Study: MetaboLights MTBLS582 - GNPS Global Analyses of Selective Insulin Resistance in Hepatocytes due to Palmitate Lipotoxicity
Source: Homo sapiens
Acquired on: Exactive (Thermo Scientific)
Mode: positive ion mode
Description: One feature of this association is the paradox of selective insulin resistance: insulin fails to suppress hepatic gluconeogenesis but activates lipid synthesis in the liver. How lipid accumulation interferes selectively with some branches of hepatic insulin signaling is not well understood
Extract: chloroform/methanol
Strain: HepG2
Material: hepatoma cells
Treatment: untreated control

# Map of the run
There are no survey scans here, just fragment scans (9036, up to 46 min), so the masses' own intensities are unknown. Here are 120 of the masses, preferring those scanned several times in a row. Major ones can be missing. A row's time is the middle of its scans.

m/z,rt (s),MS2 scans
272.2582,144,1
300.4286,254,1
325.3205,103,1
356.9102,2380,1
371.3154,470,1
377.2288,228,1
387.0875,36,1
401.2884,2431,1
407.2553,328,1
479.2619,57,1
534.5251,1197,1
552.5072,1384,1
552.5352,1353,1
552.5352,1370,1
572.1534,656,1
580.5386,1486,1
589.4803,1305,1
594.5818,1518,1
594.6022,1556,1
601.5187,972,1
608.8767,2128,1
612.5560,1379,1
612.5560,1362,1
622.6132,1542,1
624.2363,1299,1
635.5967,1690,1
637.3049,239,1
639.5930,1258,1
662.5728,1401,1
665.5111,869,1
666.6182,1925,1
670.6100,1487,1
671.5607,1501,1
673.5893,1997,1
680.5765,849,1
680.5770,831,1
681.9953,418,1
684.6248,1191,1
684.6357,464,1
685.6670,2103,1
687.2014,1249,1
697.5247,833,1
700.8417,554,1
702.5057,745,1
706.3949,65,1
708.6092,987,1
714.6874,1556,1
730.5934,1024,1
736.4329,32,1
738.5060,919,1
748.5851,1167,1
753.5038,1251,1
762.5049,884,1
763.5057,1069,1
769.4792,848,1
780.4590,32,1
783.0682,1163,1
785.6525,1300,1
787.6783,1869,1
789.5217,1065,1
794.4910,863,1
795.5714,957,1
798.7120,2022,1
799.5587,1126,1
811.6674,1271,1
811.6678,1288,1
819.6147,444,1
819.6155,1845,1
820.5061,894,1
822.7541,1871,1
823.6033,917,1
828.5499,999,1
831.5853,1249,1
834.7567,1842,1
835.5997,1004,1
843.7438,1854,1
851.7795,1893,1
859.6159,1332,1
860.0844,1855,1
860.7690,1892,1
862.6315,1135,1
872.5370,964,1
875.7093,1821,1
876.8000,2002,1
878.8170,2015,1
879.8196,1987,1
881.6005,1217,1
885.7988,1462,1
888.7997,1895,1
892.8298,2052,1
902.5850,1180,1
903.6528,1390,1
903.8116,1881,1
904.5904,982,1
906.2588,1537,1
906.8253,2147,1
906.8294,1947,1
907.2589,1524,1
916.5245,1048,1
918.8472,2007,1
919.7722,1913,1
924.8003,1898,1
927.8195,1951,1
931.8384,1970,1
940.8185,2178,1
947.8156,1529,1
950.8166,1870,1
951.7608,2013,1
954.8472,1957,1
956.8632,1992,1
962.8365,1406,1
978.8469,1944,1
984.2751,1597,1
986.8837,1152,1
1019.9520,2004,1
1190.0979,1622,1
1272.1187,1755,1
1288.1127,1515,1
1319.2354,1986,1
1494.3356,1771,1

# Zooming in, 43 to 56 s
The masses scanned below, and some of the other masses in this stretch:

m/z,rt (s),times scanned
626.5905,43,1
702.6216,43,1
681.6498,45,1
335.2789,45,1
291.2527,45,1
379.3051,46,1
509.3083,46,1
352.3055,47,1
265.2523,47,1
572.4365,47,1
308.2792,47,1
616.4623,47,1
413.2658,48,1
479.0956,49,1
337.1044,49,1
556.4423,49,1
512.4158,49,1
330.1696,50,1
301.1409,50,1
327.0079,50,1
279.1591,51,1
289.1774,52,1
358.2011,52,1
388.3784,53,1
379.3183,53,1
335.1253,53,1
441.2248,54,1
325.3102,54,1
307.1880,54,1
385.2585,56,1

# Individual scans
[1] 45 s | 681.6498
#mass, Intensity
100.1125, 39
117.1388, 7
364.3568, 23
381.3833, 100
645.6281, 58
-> Fragments with one fitting formula: 117.1388 C6H17N2+, 100.1125 C6H14N+. No confident formula. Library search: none.

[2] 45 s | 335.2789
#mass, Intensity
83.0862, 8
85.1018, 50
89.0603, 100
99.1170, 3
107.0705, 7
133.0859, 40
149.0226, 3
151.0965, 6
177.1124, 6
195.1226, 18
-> C18H39O5+; most likely C18H38O5 as [M+H]+. No structure assigned. Likely class: Organooxygen compounds.
Assigned peaks: 195.1226 = C8H19O5+; 151.0965 = C6H15O4+; 107.0705 = C4H11O3+; 85.1018 = C6H13+; 83.0862 = C6H11+

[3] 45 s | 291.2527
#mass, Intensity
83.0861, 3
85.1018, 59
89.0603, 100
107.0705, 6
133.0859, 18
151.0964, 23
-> C16H35O4+; most likely C16H34O4 as [M+H]+. No structure assigned.
Assigned peaks: 151.0964 = C6H15O4+; 107.0705 = C4H11O3+; 85.1018 = C6H13+

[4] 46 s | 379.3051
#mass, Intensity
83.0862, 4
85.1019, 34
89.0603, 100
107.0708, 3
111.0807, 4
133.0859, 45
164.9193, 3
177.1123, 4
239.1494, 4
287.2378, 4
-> [M+H]+ of C20H42O6; a weak lead is 2-[2-[2-[2-(2-decoxyethoxy)ethoxy]ethoxy]ethoxy]ethanol, CCCCCCCCCCOCCOCCOCCOCCOCCO or something close to it. Likely class: Organooxygen compounds.
Assigned peaks: 133.0859 = C6H13O3+; 111.0807 = C7H11O+; 89.0603 = C4H9O2+; 85.1019 = C6H13+; 83.0862 = C6H11+
Chance of each structure for C20H42O6 [M+H]+: 2-[2-[2-[2-(2-decoxyethoxy)ethoxy]ethoxy]ethoxy]ethanol, CCCCCCCCCCOCCOCCOCCOCCOCCO: 0.37; CCCCCCC(C)CCOCCOCCOCCOCCOCCO: 0.06; something else: 0.57

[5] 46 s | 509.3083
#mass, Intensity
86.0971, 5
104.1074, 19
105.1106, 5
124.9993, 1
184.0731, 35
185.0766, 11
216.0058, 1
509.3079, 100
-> Fragments with one fitting formula: 104.1074 C5H14NO+, 86.0971 C5H12N+. Often a marker: 104.1074 (choline); isomers are possible. No confident formula. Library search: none.

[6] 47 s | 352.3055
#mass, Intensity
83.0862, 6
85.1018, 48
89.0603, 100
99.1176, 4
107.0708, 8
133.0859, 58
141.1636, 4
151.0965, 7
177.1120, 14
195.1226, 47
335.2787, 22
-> C18H42NO5+; most likely C18H38O5 as [M+NH4]+. No structure assigned. Likely class: Organooxygen compounds.
Assigned peaks: 195.1226 = C8H19O5+; 151.0965 = C6H15O4+; 107.0708 = C4H11O3+; 85.1018 = C6H13+; 83.0862 = C6H11+
Chance of each structure for C18H38O5 [M+NH4]+: 2-[2-[2-(2-decoxyethoxy)ethoxy]ethoxy]ethanol, CCCCCCCCCCOCCOCCOCCOCCO: 0.20; 2-[2-[2-[2-(8-methylnonoxy)ethoxy]ethoxy]ethoxy]ethanol, CC(C)CCCCCCCOCCOCCOCCOCCO: 0.05; something else: 0.75

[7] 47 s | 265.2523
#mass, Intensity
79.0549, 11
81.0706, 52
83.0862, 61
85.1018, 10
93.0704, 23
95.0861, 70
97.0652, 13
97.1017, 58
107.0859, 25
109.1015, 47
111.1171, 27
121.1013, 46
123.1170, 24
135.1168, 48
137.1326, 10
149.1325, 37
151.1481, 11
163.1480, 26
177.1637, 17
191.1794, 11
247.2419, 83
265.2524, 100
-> The ion is C18H33O+. Likely class: Fatty Acyls.
Assigned peaks: 265.2524 = C18H33O+ precursor; 191.1794 = C14H23+ (C4H10O lost); 177.1637 = C13H21+ (C5H12O lost); 163.1480 = C12H19+; 151.1481 = C11H19+; 149.1325 = C11H17+; 137.1326 = C10H17+; 135.1168 = C10H15+; 123.1170 = C9H15+; 121.1013 = C9H13+; 111.1171 = C8H15+; 109.1015 = C8H13+; 107.0859 = C8H11+; 97.1017 = C7H13+; 97.0652 = C6H9O+; 95.0861 = C7H11+; 93.0704 = C7H9+; 85.1018 = C6H13+; 83.0862 = C6H11+; 81.0706 = C6H9+; 79.0549 = C6H7+

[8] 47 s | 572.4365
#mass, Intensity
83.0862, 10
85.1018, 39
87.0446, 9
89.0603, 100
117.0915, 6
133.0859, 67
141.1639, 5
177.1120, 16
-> [M+NH4]+ of C28H58O10; a weak lead is CCCCCCCCCCOCCOCCOCCOCCOCCOCCOCCOCCOCCO or something close to it. Likely class: Organooxygen compounds.
Assigned peaks: 177.1120 = C8H17O4+; 141.1639 = C10H21+; 133.0859 = C6H13O3+; 117.0915 = C6H13O2+; 89.0603 = C4H9O2+; 87.0446 = C4H7O2+; 85.1018 = C6H13+; 83.0862 = C6H11+
Chance of each structure for C28H58O10 [M+NH4]+: CCCCCCCCCCOCCOCCOCCOCCOCCOCCOCCOCCOCCO: 0.32; CC(C)CCCCCCCOCCOCCOCCOCCOCCOCCOCCOCCOCCO: 0.04; something else: 0.64

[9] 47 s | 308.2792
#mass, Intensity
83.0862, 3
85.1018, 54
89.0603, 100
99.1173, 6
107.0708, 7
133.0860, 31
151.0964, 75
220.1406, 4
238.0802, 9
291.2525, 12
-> [M+NH4]+ of C16H34O4; a weak lead is 2-[2-(2-decoxyethoxy)ethoxy]ethanol, CCCCCCCCCCOCCOCCOCCO or something close to it. Likely class: Organooxygen compounds.
Assigned peaks: 151.0964 = C6H15O4+; 107.0708 = C4H11O3+; 99.1173 = C7H15+; 85.1018 = C6H13+
Chance of each structure for C16H34O4 [M+NH4]+: 2-[2-(2-decoxyethoxy)ethoxy]ethanol, CCCCCCCCCCOCCOCCOCCO: 0.44; 2-[2-[2-(8-methylnonoxy)ethoxy]ethoxy]ethanol, CC(C)CCCCCCCOCCOCCOCCO: 0.11; something else: 0.45

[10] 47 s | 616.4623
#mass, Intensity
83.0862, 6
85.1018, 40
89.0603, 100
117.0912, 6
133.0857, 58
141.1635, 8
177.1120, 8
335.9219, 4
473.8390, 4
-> [M+NH4]+ of C30H62O11; a weak lead is CCCCCCCCCCOCCOCCOCCOCCOCCOCCOCCOCCOCCOCCO or something close to it. Likely class: Organooxygen compounds.
Assigned peaks: 177.1120 = C8H17O4+; 141.1635 = C10H21+; 133.0857 = C6H13O3+; 117.0912 = C6H13O2+; 89.0603 = C4H9O2+; 85.1018 = C6H13+; 83.0862 = C6H11+
Chance of each structure for C30H62O11 [M+NH4]+: CCCCCCCCCCOCCOCCOCCOCCOCCOCCOCCOCCOCCOCCO: 0.37; something else: 0.63

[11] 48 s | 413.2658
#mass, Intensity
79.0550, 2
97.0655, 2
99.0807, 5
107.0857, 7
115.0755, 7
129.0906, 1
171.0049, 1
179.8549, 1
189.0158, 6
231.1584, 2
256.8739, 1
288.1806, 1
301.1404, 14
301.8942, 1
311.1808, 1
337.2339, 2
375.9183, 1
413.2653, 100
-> Fragments with one fitting formula: 115.0755 C6H11O2+, 107.0857 C8H11+, 99.0807 C6H11O+, 97.0655 C6H9O+, 79.0550 C6H7+. No confident formula. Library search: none.

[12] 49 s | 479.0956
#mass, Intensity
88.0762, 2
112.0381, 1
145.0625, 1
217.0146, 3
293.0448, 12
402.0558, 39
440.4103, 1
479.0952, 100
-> Fragments with one fitting formula: 88.0762 C4H10NO+. No confident formula. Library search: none.

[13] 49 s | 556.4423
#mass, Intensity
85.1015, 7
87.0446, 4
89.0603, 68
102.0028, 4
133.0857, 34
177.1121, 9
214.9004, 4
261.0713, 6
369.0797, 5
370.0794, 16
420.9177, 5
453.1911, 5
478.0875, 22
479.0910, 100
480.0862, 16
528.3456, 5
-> Best ion formula, uncertain: C28H62NO9+. This spectrum alone may not be enough to confirm it.

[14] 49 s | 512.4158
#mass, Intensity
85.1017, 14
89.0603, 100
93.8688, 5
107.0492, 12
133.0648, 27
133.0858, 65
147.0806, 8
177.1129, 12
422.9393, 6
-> Best ion formula, uncertain: C26H58NO8+. This spectrum alone may not be enough to confirm it.
Assigned peaks: 177.1129 = C8H17O4+; 147.0806 = C10H11O+; 133.0858 = C6H13O3+; 133.0648 = C9H9O+; 107.0492 = C7H7O+; 89.0603 = C4H9O2+; 85.1017 = C6H13+
Chance of each structure for C26H54O8 [M+NH4]+: Dodecylheptaglycol, CCCCCCCCCCCCOCCOCCOCCOCCOCCOCCOCCO: 0.45; something else: 0.55

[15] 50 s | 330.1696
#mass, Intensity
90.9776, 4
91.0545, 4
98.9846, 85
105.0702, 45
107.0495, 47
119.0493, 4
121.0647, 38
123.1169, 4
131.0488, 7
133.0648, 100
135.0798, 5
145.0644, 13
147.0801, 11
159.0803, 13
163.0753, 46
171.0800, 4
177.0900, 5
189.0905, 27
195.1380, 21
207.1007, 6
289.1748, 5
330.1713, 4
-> [M+NH4]+ of C19H20O4; a weak lead is c1cc(OCC2CO2)ccc1Cc1ccc(OCC2CO2)cc1 or something close to it. Likely class: Benzene and substituted derivatives.
Assigned peaks: 330.1713 = C19H24NO4+ precursor; 195.1380 = C12H19O2+; 163.0753 = C10H11O2+; 159.0803 = C11H11O+; 147.0801 = C10H11O+; 145.0644 = C10H9O+; 133.0648 = C9H9O+; 131.0488 = C9H7O+; 123.1169 = C9H15+; 121.0647 = C8H9O+; 119.0493 = C8H7O+; 107.0495 = C7H7O+; 105.0702 = C8H9+; 91.0545 = C7H7+
Chance of each structure for C19H20O4 [M+NH4]+: c1cc(OCC2CO2)ccc1Cc1ccc(OCC2CO2)cc1: 0.15; c1ccc(OCC2CO2)c(Cc2ccccc2OCC2CO2)c1: 0.12; c1ccc(OCC2CO2)c(Cc2ccc(OCC3CO3)cc2)c1: 0.07; something else: 0.66

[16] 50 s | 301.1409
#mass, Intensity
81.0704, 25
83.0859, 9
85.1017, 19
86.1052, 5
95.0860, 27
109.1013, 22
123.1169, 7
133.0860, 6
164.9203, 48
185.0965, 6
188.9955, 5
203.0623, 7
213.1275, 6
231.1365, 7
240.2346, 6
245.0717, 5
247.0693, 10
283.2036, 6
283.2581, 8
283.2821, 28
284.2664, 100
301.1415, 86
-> The ion is C16H22NaO4+. Another ion of the same compound would help confirm this.

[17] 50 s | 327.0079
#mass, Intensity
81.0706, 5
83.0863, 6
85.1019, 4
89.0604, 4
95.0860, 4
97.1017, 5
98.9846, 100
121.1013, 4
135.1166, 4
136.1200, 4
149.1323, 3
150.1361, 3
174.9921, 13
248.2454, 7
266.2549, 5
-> The ion is C9H19Cl3O4P+.

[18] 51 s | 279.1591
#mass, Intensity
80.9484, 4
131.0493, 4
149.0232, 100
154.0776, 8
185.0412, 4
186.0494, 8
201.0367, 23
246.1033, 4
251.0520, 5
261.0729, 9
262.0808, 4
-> C16H23O4+; most likely C16H22O4 as [M+H]+. No structure assigned. Likely class: Benzene and substituted derivatives.
Assigned peaks: 149.0232 = C8H5O3+
Chance of each structure for C16H22O4 [M+H]+: Diisobutyl phthalate, CC(C)COC(=O)c1ccccc1C(=O)OCC(C)C: 0.07; Octyl hydrogen phthalate, CCCCCCCCOC(=O)c1ccccc1C(=O)O: 0.05; Dibutyl phthalate, CCCCOC(=O)c1ccccc1C(=O)OCCCC: 0.04; something else: 0.84

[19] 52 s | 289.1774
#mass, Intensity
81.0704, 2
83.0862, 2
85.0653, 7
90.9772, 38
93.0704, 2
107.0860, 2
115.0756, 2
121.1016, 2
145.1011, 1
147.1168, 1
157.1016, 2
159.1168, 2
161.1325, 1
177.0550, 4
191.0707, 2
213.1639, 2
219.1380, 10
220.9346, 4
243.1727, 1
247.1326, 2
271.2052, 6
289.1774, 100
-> Best ion formula, uncertain: C14H21N6O+. This spectrum alone may not be enough to confirm it.

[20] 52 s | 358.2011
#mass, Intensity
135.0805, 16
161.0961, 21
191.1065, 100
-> Likely Bisphenol A diglycidyl ether, CC(C)(c1ccc(OCC2CO2)cc1)c1ccc(OCC2CO2)cc1 (C21H24O4, [M+NH4]+). Likely class: Benzene and substituted derivatives.
Assigned peaks: 191.1065 = C12H15O2+; 161.0961 = C11H13O+; 135.0805 = C9H11O+
Chance of each structure for C21H24O4 [M+NH4]+: Bisphenol A diglycidyl ether, CC(C)(c1ccc(OCC2CO2)cc1)c1ccc(OCC2CO2)cc1: 0.90; something else: 0.10

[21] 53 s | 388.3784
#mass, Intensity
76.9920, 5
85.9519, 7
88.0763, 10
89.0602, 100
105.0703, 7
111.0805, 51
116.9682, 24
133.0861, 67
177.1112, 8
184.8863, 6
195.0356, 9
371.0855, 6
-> Fragments with one fitting formula: 133.0861 C6H13O3+, 111.0805 C7H11O+, 105.0703 C8H9+, 89.0602 C4H9O2+, 88.0763 C4H10NO+. Often a marker: 133.0861 (polyethylene glycol unit), 89.0602 (polyethylene glycol unit); isomers are possible. No confident formula. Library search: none.

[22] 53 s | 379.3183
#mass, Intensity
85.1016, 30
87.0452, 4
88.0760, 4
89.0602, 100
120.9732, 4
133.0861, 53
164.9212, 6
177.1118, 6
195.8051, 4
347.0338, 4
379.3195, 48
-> Best ion formula, uncertain: C22H44NaO3+.
Assigned peaks: 379.3195 = C22H44NaO3+ precursor; 85.1016 = C6H13+

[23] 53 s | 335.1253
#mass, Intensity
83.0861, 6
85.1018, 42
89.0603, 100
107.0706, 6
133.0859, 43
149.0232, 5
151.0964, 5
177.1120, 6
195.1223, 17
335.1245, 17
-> [M+Na]+ of C19H20O4; a weak lead is c1cc(OCC2CO2)ccc1Cc1ccc(OCC2CO2)cc1 or something close to it. Likely class: Benzene and substituted derivatives. Another ion of the same compound would help confirm this.
Assigned peaks: 335.1245 = C19H20NaO4+ precursor; 149.0232 = C8H5O3+; 107.0706 = C4H11O3+; 85.1018 = C6H13+; 83.0861 = C6H11+

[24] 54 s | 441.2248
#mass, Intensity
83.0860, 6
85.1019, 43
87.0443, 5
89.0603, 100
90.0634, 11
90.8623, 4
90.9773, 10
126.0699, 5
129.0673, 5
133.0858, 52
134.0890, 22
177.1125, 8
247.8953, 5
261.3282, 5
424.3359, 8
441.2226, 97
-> Fragments with one fitting formula: 89.0603 C4H9O2+, 87.0443 C4H7O2+, 85.1019 C6H13+, 83.0860 C6H11+. Often a marker: 89.0603 (polyethylene glycol unit); isomers are possible. No confident formula. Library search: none.

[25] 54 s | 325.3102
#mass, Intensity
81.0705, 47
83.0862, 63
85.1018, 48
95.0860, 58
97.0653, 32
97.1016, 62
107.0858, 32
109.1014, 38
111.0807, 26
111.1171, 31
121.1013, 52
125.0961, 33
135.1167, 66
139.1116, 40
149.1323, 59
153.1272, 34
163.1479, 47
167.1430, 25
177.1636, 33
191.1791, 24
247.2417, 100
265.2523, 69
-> The ion is C21H41O2+. Likely class: Fatty Acyls.
Assigned peaks: 177.1636 = C13H21+; 167.1430 = C11H19O+; 163.1479 = C12H19+; 153.1272 = C10H17O+; 149.1323 = C11H17+; 139.1116 = C9H15O+; 135.1167 = C10H15+; 125.0961 = C8H13O+; 121.1013 = C9H13+; 111.1171 = C8H15+; 111.0807 = C7H11O+; 109.1014 = C8H13+; 107.0858 = C8H11+; 97.1016 = C7H13+; 97.0653 = C6H9O+; 95.0860 = C7H11+; 85.1018 = C6H13+; 83.0862 = C6H11+; 81.0705 = C6H9+

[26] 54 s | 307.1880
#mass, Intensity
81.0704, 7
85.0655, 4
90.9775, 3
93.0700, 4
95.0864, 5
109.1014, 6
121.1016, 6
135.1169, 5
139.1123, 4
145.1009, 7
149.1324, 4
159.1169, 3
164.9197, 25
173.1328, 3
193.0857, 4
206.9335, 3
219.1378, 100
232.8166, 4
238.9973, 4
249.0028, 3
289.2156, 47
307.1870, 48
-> Fragments with one fitting formula: 121.1016 C9H13+, 109.1014 C8H13+, 81.0704 C6H9+. No confident formula. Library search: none.

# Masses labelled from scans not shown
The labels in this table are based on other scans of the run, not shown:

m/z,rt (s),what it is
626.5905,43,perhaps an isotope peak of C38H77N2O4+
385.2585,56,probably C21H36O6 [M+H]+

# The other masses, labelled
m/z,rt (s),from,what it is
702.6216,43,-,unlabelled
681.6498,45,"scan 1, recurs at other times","unlabelled (perhaps background, or a peak's tail)"
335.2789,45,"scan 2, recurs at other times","probably C18H38O5 [M+H]+ (perhaps background, or a peak's tail)"
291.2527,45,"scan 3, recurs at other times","probably C16H34O4 [M+H]+ (perhaps background, or a peak's tail)"
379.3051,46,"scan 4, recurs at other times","tentatively 2-[2-[2-[2-(2-decoxyethoxy)ethoxy]ethoxy]ethoxy]ethanol or an isomer, C20H42O6 [M+H]+, usually a lab contaminant (perhaps background, or a peak's tail)"
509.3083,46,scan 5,unlabelled
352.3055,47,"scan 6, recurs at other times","probably C18H38O5 [M+NH4]+ (perhaps background, or a peak's tail)"
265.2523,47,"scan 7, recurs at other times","C18H33O+ (perhaps background, or a peak's tail)"
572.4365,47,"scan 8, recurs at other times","tentatively CCCCCCCCCCOCCOCCOCCOCCOCCOCCOCCOCCOCCO or an isomer, C28H58O10 [M+NH4]+, usually a lab contaminant (perhaps background, or a peak's tail)"
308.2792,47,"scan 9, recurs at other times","tentatively 2-[2-(2-decoxyethoxy)ethoxy]ethanol or an isomer, C16H34O4 [M+NH4]+, usually a lab contaminant (perhaps background, or a peak's tail)"
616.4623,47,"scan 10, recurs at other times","tentatively CCCCCCCCCCOCCOCCOCCOCCOCCOCCOCCOCCOCCOCCO or an isomer, C30H62O11 [M+NH4]+, usually a lab contaminant (perhaps background, or a peak's tail)"
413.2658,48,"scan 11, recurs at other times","unlabelled (perhaps background, or a peak's tail)"
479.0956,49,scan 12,unlabelled
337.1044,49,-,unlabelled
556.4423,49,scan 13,tentatively C28H62NO9+
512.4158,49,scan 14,tentatively C26H58NO8+
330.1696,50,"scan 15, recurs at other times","tentatively c1cc(OCC2CO2)ccc1Cc1ccc(OCC2CO2)cc1 or an isomer, C19H20O4 [M+NH4]+, usually a lab contaminant (perhaps background, or a peak's tail)"
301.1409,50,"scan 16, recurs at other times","probably C16H22NaO4+ (perhaps background, or a peak's tail)"
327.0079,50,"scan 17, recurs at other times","probably C9H19Cl3O4P+ (perhaps background, or a peak's tail)"
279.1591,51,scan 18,probably C16H22O4 [M+H]+
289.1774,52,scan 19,tentatively C14H21N6O+
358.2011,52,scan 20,"likely Bisphenol A diglycidyl ether, C21H24O4 [M+NH4]+, usually a lab contaminant"
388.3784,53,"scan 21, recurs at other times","unlabelled (perhaps background, or a peak's tail)"
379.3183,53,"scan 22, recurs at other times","tentatively C22H44NaO3+ (perhaps background, or a peak's tail)"
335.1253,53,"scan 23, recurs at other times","tentatively c1cc(OCC2CO2)ccc1Cc1ccc(OCC2CO2)cc1 or an isomer, C19H20O4 [M+Na]+, usually a lab contaminant (perhaps background, or a peak's tail)"
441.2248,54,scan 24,unlabelled
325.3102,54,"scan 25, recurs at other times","C21H41O2+ (perhaps background, or a peak's tail)"
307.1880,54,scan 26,unlabelled